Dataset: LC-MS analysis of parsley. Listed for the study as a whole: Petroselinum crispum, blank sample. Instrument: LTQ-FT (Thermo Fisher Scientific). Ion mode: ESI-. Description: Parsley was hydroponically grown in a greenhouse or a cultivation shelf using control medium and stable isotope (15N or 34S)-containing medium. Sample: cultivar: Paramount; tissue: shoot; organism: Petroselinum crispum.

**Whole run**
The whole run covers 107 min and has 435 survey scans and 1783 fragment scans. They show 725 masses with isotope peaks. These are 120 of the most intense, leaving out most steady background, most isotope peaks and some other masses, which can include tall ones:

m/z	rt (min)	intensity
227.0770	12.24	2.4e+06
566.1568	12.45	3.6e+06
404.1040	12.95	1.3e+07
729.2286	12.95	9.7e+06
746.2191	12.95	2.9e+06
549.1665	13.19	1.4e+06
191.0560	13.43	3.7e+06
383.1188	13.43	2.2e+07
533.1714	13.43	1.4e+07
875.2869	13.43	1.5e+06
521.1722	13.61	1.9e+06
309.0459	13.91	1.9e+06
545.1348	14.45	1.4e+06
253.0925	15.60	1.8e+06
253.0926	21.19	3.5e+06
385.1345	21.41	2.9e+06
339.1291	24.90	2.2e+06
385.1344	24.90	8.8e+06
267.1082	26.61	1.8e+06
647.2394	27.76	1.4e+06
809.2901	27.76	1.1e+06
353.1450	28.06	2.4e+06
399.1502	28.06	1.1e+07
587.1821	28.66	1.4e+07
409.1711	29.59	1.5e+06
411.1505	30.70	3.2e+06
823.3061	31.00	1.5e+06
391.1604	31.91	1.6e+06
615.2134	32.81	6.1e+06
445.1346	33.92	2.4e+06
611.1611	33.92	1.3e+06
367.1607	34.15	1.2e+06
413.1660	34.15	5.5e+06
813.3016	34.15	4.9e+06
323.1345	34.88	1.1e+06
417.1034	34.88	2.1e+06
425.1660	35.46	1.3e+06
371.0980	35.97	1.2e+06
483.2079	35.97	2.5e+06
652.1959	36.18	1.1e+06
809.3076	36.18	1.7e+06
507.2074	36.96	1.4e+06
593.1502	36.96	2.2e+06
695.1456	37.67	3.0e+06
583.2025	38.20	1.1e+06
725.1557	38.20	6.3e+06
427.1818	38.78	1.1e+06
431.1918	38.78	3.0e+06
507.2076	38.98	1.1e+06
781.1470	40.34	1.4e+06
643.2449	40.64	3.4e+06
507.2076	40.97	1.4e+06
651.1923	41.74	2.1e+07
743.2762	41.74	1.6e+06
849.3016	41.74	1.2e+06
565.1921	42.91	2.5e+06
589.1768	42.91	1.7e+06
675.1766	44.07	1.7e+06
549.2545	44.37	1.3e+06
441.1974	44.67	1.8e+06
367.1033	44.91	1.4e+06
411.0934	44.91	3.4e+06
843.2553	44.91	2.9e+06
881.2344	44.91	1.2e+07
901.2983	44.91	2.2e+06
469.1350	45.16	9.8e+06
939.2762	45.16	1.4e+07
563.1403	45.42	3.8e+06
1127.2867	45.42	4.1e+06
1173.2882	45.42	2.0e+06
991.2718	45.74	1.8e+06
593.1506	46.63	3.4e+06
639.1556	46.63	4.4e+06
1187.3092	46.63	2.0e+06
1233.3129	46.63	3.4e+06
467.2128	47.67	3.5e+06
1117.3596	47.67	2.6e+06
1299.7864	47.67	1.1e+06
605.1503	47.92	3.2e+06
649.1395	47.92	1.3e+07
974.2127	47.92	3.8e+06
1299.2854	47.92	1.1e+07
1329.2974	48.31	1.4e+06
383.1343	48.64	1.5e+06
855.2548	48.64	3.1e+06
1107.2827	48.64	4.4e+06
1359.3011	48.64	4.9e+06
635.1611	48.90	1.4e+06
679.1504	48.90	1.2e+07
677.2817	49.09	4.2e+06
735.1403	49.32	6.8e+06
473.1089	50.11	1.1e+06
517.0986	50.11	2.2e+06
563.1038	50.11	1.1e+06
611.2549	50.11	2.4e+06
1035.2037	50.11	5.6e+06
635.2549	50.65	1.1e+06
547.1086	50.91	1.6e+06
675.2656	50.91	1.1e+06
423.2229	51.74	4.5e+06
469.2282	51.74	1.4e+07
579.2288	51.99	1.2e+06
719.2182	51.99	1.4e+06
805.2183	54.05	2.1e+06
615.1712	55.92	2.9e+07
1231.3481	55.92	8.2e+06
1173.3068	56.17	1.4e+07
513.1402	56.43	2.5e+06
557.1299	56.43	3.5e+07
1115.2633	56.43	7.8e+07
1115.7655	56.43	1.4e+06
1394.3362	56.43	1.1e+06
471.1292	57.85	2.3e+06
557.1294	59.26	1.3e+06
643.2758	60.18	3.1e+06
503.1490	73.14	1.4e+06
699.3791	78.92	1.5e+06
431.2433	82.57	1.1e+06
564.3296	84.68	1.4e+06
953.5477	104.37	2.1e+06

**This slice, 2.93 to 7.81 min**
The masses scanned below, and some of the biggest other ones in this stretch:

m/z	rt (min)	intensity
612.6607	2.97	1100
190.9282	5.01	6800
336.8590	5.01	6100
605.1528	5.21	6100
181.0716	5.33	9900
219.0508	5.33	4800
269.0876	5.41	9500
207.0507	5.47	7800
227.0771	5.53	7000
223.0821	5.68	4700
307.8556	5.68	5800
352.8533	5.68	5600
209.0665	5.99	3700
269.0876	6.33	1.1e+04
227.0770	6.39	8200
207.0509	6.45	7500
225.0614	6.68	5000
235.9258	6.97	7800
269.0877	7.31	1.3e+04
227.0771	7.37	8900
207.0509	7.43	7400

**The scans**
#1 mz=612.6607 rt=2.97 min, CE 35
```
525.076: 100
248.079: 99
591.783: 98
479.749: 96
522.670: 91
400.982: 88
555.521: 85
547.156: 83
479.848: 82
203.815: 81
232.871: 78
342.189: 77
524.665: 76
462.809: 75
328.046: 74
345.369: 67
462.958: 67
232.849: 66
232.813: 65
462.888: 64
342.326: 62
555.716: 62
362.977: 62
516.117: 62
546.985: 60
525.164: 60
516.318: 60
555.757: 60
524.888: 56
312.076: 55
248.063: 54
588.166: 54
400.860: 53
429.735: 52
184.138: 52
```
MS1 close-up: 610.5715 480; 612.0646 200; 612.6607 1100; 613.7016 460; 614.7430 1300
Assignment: Likely inorganic or metal-containing ion.

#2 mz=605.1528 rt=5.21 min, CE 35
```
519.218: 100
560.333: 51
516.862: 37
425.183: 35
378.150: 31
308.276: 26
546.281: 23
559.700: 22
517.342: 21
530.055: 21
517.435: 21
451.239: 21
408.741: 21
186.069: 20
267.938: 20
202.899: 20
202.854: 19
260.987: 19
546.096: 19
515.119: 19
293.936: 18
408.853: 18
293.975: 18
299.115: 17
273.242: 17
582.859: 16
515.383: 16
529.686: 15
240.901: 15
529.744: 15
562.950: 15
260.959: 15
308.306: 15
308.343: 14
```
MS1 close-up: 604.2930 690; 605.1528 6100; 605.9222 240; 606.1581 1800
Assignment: Ion formula probably C28H29O15-. This scan alone may not settle the call. Some main peaks are unassigned, so the spectrum may be mixed.

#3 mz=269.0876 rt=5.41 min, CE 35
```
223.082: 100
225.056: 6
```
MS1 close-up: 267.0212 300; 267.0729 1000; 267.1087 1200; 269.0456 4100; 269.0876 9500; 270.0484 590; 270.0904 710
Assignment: Composition C9H17O9-; not identified further.
Peak formulas, by exact mass: 223.082 C8H15O7- loss of CH2O2

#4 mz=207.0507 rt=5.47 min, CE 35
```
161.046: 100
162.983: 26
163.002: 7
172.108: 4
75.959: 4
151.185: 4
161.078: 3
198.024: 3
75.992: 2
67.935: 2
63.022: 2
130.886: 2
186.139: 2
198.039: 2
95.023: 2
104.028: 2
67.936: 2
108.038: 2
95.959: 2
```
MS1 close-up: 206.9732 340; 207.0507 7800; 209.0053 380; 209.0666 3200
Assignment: Composition C7H11O7-; not identified further.
Peak formulas, by exact mass: 161.046 C6H9O5- loss of CH2O2

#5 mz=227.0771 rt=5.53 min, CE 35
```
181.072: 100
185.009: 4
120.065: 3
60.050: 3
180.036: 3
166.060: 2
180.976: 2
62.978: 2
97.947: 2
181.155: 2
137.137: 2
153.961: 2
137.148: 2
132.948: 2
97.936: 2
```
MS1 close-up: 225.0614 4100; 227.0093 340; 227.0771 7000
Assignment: Composition C7H15O8-; not identified further.
Peak formulas, by exact mass: 181.072 C6H13O6- loss of CH2O2

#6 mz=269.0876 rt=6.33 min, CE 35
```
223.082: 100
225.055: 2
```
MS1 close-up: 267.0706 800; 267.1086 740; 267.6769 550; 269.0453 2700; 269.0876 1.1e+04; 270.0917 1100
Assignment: Composition C9H17O9-; not identified further.
Peak formulas, by exact mass: 223.082 C8H15O7- loss of CH2O2

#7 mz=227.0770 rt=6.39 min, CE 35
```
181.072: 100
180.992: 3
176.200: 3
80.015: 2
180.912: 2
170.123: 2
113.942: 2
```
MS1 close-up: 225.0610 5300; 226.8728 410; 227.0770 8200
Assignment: Composition C7H15O8-; not identified further.
Peak formulas, by exact mass: 181.072 C6H13O6- loss of CH2O2

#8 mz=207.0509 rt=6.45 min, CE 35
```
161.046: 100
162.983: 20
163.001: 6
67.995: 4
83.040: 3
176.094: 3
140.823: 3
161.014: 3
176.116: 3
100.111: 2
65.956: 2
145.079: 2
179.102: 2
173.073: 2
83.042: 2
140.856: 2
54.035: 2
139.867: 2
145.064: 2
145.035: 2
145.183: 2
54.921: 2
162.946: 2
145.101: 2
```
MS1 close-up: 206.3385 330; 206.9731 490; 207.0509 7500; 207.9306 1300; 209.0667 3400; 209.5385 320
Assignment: Composition C7H11O7-; not identified further.
Peak formulas, by exact mass: 161.046 C6H9O5- loss of CH2O2

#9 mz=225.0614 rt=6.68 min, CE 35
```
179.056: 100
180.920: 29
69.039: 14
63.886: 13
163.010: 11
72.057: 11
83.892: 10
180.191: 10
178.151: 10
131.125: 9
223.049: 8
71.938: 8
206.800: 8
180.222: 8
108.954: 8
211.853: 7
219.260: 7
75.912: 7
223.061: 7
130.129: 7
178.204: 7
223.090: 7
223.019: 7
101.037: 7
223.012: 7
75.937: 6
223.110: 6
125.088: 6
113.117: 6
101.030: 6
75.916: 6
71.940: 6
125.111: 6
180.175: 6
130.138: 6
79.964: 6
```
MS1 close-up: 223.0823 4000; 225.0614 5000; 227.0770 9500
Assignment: Composition C7H13O8-; not identified further.
Peak formulas, by exact mass: 179.056 C6H11O6- loss of CH2O2

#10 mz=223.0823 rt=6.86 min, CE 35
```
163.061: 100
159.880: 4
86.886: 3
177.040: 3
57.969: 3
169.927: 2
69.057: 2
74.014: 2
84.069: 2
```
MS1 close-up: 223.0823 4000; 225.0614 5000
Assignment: Composition C8H15O7-; not identified further.
Peak formulas, by exact mass: 163.061 C6H11O5- loss of C2H4O2

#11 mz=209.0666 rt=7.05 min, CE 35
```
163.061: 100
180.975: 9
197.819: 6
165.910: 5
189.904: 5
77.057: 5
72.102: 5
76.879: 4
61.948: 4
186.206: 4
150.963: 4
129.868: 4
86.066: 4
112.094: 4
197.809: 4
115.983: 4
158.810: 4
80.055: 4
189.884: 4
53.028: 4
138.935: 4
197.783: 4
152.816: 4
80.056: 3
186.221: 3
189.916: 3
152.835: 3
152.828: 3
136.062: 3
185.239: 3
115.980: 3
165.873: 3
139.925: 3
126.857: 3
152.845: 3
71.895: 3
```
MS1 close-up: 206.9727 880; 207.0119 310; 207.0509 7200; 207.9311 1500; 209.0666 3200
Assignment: Composition C7H13O7-; not identified further.
Peak formulas, by exact mass: 163.061 C6H11O5- loss of CH2O2

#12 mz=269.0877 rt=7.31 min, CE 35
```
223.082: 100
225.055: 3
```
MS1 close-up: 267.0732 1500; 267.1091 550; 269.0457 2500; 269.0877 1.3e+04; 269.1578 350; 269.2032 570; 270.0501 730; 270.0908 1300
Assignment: Composition C9H17O9-; not identified further.
Peak formulas, by exact mass: 223.082 C8H15O7- loss of CH2O2

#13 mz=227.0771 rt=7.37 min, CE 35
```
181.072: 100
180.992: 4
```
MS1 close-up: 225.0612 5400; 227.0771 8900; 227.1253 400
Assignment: Composition C7H15O8-; not identified further.
Peak formulas, by exact mass: 181.072 C6H13O6- loss of CH2O2

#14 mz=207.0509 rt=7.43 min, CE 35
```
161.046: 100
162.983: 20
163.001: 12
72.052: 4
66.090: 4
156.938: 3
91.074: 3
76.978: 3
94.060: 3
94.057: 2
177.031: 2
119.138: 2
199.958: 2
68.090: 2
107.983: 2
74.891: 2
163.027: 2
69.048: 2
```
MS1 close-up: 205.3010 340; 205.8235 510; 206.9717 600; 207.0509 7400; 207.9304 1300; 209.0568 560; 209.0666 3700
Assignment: Composition C7H11O7-; not identified further.
Peak formulas, by exact mass: 161.046 C6H9O5- loss of CH2O2

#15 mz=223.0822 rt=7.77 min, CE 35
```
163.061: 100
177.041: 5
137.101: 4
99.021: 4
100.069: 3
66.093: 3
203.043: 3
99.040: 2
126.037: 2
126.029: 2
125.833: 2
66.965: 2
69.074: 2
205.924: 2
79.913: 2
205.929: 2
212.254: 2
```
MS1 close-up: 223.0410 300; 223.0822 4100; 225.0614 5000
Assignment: Composition C8H15O7-; not identified further.
Peak formulas, by exact mass: 177.041 C6H9O6- loss of C2H6O; 163.061 C6H11O5- loss of C2H4O2

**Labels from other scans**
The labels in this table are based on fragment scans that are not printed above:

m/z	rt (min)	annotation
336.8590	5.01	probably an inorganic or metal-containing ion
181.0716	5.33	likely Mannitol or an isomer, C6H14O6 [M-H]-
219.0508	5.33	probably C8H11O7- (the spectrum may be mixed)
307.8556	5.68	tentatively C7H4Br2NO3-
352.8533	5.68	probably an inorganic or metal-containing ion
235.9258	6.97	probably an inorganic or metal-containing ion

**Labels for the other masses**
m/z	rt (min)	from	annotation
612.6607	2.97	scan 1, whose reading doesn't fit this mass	unknown
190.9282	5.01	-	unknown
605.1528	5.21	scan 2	tentatively C28H29O15- (the spectrum may be mixed)
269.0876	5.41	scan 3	C9H17O9-
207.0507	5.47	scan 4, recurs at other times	C7H11O7- (perhaps background, or a peak's tail)
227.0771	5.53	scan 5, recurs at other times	C7H15O8- (perhaps background, or a peak's tail)
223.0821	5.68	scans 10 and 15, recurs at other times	C8H15O7- (perhaps background, or a peak's tail)
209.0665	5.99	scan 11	C7H13O7-
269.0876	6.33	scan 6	C9H17O9-
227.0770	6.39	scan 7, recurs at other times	C7H15O8- (perhaps background, or a peak's tail)
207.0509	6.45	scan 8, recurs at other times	C7H11O7- (perhaps background, or a peak's tail)
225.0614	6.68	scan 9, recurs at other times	C7H13O8- (perhaps background, or a peak's tail)
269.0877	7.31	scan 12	C9H17O9-
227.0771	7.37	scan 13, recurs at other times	C7H15O8- (perhaps background, or a peak's tail)
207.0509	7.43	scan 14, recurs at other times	C7H11O7- (perhaps background, or a peak's tail)